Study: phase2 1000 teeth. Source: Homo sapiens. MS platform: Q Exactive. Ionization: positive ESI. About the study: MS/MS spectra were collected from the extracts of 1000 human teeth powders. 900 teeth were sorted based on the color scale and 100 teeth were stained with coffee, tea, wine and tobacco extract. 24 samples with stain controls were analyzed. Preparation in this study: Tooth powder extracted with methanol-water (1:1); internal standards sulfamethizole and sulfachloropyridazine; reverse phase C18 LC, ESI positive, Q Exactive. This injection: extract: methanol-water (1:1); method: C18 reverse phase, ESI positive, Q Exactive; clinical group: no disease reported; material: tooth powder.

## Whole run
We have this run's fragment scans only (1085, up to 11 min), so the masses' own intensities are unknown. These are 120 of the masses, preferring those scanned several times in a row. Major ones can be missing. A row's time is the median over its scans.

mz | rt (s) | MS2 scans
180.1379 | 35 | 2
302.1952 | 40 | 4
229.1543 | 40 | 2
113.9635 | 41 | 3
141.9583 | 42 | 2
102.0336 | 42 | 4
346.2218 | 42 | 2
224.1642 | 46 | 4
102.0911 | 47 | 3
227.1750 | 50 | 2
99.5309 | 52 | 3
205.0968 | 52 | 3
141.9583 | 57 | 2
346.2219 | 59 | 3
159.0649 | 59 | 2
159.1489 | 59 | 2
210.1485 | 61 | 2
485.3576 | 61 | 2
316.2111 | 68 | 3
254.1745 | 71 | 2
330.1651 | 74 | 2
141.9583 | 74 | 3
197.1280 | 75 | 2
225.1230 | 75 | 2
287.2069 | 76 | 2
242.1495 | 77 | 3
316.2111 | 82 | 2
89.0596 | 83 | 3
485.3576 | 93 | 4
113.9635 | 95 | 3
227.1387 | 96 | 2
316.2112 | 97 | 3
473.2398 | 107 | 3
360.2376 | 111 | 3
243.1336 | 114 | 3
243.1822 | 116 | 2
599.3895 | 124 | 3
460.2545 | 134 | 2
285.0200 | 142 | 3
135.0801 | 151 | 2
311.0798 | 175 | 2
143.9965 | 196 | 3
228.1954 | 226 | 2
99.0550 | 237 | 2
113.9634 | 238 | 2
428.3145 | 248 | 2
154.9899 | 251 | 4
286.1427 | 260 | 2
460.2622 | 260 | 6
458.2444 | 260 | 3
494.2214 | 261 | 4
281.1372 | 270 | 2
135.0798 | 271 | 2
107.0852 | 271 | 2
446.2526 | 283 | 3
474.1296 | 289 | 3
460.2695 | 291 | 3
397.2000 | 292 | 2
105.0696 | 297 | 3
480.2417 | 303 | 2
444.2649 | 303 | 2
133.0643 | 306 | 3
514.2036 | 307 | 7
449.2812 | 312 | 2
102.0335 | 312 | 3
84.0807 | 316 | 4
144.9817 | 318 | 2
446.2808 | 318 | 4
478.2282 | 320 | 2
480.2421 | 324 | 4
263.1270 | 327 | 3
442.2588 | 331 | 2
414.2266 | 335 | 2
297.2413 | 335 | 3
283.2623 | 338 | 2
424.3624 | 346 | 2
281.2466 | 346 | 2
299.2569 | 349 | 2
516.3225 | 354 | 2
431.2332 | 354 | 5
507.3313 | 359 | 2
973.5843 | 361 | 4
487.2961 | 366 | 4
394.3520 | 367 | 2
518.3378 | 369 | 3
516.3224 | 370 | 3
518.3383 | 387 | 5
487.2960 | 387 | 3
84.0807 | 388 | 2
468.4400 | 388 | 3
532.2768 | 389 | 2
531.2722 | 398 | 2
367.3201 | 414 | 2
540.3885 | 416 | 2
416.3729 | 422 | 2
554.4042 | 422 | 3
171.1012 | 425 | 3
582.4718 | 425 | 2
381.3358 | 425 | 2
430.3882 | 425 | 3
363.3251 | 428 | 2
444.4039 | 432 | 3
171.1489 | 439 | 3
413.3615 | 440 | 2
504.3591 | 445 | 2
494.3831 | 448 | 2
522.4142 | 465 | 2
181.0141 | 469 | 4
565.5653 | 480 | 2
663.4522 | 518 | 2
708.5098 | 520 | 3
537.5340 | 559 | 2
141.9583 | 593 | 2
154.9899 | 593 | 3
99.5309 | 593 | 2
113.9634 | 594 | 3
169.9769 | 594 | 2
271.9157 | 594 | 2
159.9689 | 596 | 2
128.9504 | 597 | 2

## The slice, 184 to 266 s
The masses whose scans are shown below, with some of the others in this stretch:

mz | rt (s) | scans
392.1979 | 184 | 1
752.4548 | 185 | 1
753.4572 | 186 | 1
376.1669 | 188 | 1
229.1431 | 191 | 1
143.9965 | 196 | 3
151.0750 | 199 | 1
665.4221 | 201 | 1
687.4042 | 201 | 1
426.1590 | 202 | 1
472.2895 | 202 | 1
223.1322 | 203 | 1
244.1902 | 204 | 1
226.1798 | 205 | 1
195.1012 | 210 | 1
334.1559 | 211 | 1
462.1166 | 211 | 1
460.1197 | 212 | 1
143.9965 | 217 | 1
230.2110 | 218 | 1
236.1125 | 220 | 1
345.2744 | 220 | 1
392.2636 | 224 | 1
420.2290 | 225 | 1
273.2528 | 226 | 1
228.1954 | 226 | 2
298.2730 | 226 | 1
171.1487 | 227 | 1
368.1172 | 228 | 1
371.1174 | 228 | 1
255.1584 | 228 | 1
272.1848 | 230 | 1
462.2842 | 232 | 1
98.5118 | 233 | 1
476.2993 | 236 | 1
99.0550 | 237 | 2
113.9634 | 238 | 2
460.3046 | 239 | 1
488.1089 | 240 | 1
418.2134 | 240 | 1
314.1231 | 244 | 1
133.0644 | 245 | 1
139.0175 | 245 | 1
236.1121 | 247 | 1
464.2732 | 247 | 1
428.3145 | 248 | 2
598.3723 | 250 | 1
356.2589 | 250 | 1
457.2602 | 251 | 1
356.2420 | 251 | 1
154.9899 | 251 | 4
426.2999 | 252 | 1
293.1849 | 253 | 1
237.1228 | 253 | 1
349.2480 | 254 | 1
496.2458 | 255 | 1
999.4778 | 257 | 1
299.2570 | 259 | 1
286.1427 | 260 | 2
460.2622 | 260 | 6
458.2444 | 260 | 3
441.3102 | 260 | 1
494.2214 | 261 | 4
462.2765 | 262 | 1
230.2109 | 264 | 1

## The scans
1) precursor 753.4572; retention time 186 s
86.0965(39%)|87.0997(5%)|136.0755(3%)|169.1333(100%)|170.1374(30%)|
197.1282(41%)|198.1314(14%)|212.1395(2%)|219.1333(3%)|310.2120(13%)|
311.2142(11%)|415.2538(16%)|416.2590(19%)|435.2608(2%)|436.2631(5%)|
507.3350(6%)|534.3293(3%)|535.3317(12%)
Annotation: By mass alone: 169.1333 C9H17N2O+, 86.0965 C5H12N+. No formula scored well. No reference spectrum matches.

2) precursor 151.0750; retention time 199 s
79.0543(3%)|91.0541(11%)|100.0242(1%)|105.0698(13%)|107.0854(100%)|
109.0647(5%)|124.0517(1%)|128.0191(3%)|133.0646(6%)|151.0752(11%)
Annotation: Fragments: 107.0854 C8H11+, 105.0698 C8H9+. C9H11O2+; most likely C9H10O2 as [M+H]+. No structure assigned. Likely class: Benzene and substituted derivatives.
Candidates for C9H10O2 [M+H]+, with the chance of each: 3,4-Dimethylbenzoic acid, Cc1ccc(C(=O)O)cc1C 0.23 | Hydrocinnamic acid, O=C(O)CCc1ccccc1 0.09 | 3,5-dimethylbenzoic acid, Cc1cc(C)cc(C(=O)O)c1 0.08 | 2,3-dimethylbenzoic acid, Cc1cccc(C(=O)O)c1C 0.07 | 2,4-dimethylbenzoic acid, Cc1ccc(C(=O)O)c(C)c1 0.05 | something else 0.48

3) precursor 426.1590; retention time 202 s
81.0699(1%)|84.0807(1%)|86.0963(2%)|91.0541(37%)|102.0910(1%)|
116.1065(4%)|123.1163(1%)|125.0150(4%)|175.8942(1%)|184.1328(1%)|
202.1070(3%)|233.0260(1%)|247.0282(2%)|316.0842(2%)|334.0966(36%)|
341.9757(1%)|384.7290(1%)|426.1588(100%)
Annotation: By mass alone: 91.0541 C7H7+, 86.0963 C5H12N+. No formula scored well. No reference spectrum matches.

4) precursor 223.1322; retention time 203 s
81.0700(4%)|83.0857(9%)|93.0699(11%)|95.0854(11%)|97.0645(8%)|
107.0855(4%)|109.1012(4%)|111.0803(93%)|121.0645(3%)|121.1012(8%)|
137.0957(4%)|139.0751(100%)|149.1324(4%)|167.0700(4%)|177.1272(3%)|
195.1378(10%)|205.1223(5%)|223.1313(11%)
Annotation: Assigned product ions: 195.1378 C12H19O2+, 139.0751 C8H11O2+, 111.0803 C7H11O+, 95.0854 C7H11+, 93.0699 C7H9+, 83.0857 C6H11+. Composition C13H19O3+; not identified further.

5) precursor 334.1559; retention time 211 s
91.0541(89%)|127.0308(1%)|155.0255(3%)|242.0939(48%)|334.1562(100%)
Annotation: Assigned product ions: 242.0939 C12H17ClNO2+, 91.0541 C7H7+. Best ion formula, uncertain: C19H25ClNO2+.

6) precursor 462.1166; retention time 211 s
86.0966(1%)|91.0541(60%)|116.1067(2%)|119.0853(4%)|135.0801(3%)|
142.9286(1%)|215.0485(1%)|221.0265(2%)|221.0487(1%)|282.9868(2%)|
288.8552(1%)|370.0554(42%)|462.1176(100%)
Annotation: Ranked ion formulas (unconfirmed): C25H20NO8+, score 0.56; C17H24N3O10S+, score 0.35. Under C25H20NO8+: fragment formulas: 370.0554 C18H12NO8+, 119.0853 C9H11+, 91.0541 C7H7+. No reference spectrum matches.

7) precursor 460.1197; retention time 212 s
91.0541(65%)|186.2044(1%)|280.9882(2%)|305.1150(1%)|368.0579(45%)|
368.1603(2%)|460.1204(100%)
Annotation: By mass alone: 91.0541 C7H7+. Ranked ion formulas (unconfirmed): C18H26N3O7S2+, score 0.24. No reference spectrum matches.

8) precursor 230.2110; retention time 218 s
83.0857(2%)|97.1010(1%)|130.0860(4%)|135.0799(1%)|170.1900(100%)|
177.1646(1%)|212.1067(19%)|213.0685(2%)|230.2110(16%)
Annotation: C13H28NO2+; most likely C13H27NO2 as [M+H]+. No structure assigned.
Candidates for C13H27NO2 [M+H]+, with the chance of each: 3-(decylamino)propanoic acid, CCCCCCCCCCNCCC(=O)O 0.13 | CCCCCCCCC(C)NC(C)C(=O)O 0.06 | something else 0.81

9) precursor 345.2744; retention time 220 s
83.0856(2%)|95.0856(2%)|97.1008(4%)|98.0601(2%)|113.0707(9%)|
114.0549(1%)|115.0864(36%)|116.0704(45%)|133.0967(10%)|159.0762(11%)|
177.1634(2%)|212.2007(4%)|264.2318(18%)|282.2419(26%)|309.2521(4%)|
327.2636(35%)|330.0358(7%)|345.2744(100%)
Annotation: Mass differences fit H2O to 327.2636. Fragment formulas: 327.2636 C18H35N2O3+, 116.0704 C5H10NO2+, 115.0864 C5H11N2O+. [M+H]+ of C18H36N2O4; probably 3-hydroxytridecanoyl ornithine, CCCCCCCCCCC(O)CC(=O)NC(CCCN)C(=O)O or a near isomer.
Candidates for C18H36N2O4 [M+H]+, with the chance of each: 3-hydroxytridecanoyl ornithine, CCCCCCCCCCC(O)CC(=O)NC(CCCN)C(=O)O 0.47 | CCCCCCCCCCC(O)CC(=O)NCCCC(N)C(=O)O (in silico) 0.05 | something else 0.48

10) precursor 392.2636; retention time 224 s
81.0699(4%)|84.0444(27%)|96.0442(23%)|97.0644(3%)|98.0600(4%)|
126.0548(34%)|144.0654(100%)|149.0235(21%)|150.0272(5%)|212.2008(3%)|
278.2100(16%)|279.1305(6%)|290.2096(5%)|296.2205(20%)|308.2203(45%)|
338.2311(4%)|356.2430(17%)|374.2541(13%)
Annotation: Assigned product ions: 308.2203 C18H30NO3+, 144.0654 C6H10NO3+. C19H38NO7+; most likely C19H37NO7 as [M+H]+. No structure assigned.
Candidates for C19H37NO7 [M+H]+, with the chance of each: CCCCCCCCCCC(O)CC(=O)NC1C(O)OC(CO)C(O)C1O (in silico) 0.11 | CCCCCCCCCCCCOC(=O)NC1C(O)OC(CO)C(O)C1O 0.04 | CCCCCCCCCCC(O)CC(=O)NC(C=O)C(O)C(O)C(O)CO (in silico) 0.03 | something else 0.82

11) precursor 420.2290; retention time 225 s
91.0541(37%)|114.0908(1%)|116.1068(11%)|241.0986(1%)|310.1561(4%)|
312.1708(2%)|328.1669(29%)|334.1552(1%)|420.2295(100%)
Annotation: By mass alone: 116.1068 C6H14NO+, 91.0541 C7H7+. Ranked ion formulas (unconfirmed): C23H35NO4P+, score 0.39. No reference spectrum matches.

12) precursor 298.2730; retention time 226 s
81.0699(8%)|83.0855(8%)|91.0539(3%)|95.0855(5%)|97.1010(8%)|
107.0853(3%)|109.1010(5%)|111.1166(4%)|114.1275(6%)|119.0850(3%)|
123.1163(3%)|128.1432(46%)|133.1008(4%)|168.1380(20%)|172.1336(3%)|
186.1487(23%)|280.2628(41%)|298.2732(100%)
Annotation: Assigned product ions: 280.2628 C18H34NO+, 128.1432 C8H18N+. Composition C18H36NO2+; not identified further.

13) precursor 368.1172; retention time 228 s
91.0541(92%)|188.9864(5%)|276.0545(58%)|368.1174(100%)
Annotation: Assigned ions: 276.0545 C12H16Cl2NO2+, 188.9864 C8H7Cl2O+, 91.0541 C7H7+. C19H24Cl2NO2+; most likely C19H24Cl2NO2 as [M]+. No structure assigned. Likely class: Benzene and substituted derivatives.
Candidates for C19H24Cl2NO2 [M]+, with the chance of each: C[N+](C)(CCOCCOc1ccc(Cl)cc1Cl)Cc1ccccc1 (in silico) 0.22 | something else 0.78

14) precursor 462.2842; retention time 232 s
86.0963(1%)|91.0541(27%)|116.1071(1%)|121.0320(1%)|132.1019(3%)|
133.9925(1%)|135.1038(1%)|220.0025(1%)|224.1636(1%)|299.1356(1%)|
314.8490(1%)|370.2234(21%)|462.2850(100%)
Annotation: Ranked ion formulas (unconfirmed): C26H40NO6+, score 0.85. If right, neutral C26H39NO6, [M+H]+. Under C26H40NO6+: fragment formulas: 370.2234 C19H32NO6+, 132.1019 C6H14NO2+, 91.0541 C7H7+. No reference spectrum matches.

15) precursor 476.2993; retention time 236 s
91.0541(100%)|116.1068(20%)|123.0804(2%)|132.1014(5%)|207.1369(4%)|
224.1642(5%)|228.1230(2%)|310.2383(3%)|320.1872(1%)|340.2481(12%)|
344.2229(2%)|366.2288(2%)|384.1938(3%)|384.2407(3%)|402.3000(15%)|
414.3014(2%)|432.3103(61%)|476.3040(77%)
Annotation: Mass differences fit CO2 to 432.3103, C2H2O3 to 402.3000. Ranked ion formulas (unconfirmed): C27H42NO6+, score 0.89. Under C27H42NO6+: fragment formulas: 432.3103 C26H42NO4+, 91.0541 C7H7+. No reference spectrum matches.

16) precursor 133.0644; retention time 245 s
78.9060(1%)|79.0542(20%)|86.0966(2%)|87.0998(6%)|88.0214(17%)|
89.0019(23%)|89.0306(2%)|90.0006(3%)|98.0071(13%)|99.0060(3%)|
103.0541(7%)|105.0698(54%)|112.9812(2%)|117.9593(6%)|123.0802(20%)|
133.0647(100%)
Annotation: Assigned product ions: 105.0698 C8H9+, 103.0541 C8H7+, 79.0542 C6H7+. Composition C9H9O+; not identified further. Likely class: Benzene and substituted derivatives.

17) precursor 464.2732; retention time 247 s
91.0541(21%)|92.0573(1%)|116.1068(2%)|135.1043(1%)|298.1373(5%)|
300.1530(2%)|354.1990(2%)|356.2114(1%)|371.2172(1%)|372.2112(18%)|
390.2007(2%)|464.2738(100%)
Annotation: By mass alone: 116.1068 C6H14NO+, 91.0541 C7H7+. No formula scored well. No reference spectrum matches.

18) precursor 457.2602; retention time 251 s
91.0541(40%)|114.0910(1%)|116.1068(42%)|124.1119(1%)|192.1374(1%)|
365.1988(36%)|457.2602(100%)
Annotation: By mass alone: 116.1068 C6H14NO+, 91.0541 C7H7+. Ranked ion formulas (unconfirmed): C27H38ClN2O2+, score 0.43. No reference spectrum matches.

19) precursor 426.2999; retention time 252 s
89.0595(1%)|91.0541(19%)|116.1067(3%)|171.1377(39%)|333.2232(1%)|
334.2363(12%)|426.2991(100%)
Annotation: Fragments: 334.2363 C20H32NO3+, 171.1377 C10H19O2+, 116.1067 C6H14NO+, 91.0541 C7H7+. Best ion formula, uncertain: C27H40NO3+.

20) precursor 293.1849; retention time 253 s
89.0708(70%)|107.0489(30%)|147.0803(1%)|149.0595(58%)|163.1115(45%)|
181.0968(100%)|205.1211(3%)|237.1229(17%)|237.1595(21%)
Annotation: Fragment formulas: 181.0968 C9H13N2O2+, 149.0595 C9H9O2+, 89.0708 C3H9N2O+. C16H25N2O3+; most likely C16H24N2O3 as [M+H]+. No structure assigned. Likely class: Benzene and substituted derivatives.
Candidates for C16H24N2O3 [M+H]+, with the chance of each: CCC(=O)NNC(=O)CCc1ccc(O)c(C(C)(C)C)c1 (in silico) 0.19 | something else 0.81

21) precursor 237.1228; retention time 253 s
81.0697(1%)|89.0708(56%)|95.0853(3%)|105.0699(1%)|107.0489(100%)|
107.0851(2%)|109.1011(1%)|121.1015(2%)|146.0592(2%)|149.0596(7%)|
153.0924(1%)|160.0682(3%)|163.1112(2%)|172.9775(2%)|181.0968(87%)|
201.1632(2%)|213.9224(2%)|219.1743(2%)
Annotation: Peaks explained: 181.0968 C9H13N2O2+, 107.0489 C7H7O+, 89.0708 C3H9N2O+. Composition C12H17N2O3+; not identified further.

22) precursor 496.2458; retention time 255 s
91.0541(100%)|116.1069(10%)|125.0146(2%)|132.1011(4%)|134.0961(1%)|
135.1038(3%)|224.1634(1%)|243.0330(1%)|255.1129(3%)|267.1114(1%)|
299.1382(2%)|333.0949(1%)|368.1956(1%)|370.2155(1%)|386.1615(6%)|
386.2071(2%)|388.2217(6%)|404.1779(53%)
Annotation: By mass alone: 116.1069 C6H14NO+, 91.0541 C7H7+. No formula scored well. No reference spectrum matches.

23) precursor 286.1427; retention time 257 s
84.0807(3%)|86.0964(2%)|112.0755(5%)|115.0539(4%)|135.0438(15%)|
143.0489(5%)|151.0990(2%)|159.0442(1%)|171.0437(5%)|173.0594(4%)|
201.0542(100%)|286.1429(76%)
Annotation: Level 2: Piperine | C17H19NO3 | [M+H]+ | O=C(C=CC=Cc1ccc2c(c1)OCO2)N1CCCCC1. Class: Alkaloids and derivatives.

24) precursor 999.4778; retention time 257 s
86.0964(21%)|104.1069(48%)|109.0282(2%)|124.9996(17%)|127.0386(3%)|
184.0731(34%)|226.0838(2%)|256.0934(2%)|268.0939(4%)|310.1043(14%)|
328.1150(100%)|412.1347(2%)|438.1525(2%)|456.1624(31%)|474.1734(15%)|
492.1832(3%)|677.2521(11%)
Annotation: By mass alone: 104.1069 C5H14NO+, 86.0964 C5H12N+. No formula scored well. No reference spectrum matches.

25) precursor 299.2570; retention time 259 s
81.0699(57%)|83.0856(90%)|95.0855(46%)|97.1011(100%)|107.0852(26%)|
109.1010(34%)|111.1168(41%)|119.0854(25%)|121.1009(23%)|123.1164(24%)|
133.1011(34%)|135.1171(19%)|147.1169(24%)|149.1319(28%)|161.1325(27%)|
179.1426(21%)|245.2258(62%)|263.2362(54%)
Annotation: Assigned product ions: 245.2258 C18H29+, 97.1011 C7H13+, 83.0856 C6H11+, 81.0699 C6H9+. Composition C18H35O3+; not identified further.

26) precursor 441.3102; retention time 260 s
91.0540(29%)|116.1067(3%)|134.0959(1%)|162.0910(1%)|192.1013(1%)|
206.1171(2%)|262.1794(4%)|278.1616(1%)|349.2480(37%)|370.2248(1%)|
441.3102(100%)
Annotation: Assigned product ions: 349.2480 C20H33N2O3+, 262.1794 C16H24NO2+, 91.0540 C7H7+. Composition C27H41N2O3+; not identified further.

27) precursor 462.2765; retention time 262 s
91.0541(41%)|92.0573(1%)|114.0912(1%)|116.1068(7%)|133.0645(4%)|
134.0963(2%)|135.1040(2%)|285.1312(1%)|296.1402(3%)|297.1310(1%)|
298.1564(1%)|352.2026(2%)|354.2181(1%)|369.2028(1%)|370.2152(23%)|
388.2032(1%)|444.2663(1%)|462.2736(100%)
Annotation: By mass alone: 116.1068 C6H14NO+, 91.0541 C7H7+. No formula scored well. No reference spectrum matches.

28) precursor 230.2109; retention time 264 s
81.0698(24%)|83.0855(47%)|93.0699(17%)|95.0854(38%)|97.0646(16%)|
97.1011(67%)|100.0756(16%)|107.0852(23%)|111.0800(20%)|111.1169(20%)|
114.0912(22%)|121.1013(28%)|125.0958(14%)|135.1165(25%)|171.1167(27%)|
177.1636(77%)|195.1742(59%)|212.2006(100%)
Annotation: Assigned ions: 212.2006 C13H26NO+, 177.1636 C13H21+. C13H28NO2+; most likely C13H27NO2 as [M+H]+. No structure assigned.
Candidates for C13H27NO2 [M+H]+, with the chance of each: NC(=O)CCCCCCCCCCCCO (in silico) 0.07 | 13-amino-tridecanoic acid, NCCCCCCCCCCCCC(=O)O 0.05 | 12-aminotridecanoic acid, CC(N)CCCCCCCCCCC(=O)O 0.05 | something else 0.83

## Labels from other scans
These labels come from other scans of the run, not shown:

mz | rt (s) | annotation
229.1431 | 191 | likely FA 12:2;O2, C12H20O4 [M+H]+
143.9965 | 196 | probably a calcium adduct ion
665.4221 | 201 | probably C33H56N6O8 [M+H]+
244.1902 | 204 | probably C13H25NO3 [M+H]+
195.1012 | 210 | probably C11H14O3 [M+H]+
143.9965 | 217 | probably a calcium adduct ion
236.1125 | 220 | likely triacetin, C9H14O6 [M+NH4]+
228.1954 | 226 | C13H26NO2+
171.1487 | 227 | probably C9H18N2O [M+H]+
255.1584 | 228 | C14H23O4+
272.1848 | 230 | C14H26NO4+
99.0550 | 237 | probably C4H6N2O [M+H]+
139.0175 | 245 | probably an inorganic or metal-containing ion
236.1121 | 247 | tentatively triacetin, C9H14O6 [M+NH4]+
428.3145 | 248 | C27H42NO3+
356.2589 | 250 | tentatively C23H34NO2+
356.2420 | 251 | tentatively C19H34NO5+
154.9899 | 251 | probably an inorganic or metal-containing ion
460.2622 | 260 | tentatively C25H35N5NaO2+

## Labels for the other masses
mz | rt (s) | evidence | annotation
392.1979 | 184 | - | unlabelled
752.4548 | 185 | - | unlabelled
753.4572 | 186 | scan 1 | unlabelled
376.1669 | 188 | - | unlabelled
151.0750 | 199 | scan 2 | probably C9H10O2 [M+H]+
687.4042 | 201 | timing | probably [M+Na]+ of the molecule that gives 665.4221 (C33H56N6O8)
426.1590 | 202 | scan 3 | unlabelled
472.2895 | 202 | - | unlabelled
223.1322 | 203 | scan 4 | C13H19O3+
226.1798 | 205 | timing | probably [M+H-H2O]+ of the molecule that gives 244.1902 (C13H25NO3)
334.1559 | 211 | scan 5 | tentatively C19H25ClNO2+
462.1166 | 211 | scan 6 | unlabelled
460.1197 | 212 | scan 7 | unlabelled
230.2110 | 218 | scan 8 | probably C13H27NO2 [M+H]+
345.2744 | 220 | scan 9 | likely 3-hydroxytridecanoyl ornithine or an isomer, C18H36N2O4 [M+H]+
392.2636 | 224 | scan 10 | probably C19H37NO7 [M+H]+
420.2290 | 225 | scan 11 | unlabelled
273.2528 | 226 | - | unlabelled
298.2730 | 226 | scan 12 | C18H36NO2+
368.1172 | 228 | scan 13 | probably C19H24Cl2NO2 [M]+
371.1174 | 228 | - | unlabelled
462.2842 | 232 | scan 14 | unlabelled
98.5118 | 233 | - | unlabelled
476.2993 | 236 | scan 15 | unlabelled
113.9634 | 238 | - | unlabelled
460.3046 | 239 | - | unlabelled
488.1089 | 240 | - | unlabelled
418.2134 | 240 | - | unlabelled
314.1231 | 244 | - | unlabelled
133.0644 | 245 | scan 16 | C9H9O+
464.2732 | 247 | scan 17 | unlabelled
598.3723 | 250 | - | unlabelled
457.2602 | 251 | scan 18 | unlabelled
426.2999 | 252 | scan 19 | tentatively C27H40NO3+
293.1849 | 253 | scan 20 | probably C16H24N2O3 [M+H]+
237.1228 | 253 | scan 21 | C12H17N2O3+
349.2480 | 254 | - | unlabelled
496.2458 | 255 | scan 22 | unlabelled
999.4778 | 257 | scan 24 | unlabelled
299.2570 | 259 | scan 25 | C18H35O3+
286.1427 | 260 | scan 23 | putatively Piperine, C17H19NO3 [M+H]+
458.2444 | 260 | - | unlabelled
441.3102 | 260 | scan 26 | C27H41N2O3+
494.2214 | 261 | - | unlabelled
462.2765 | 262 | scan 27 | unlabelled
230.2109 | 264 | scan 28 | probably C13H27NO2 [M+H]+

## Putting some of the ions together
- At 201 s, 2 masses probably come from one molecule, C33H56N6O8: 665.4221 [M+H]+ and 687.4042 [M+Na]+.
- At 204 s, 2 masses probably come from one molecule, C13H25NO3: 244.1902 [M+H]+ and 226.1798 [M+H-H2O]+.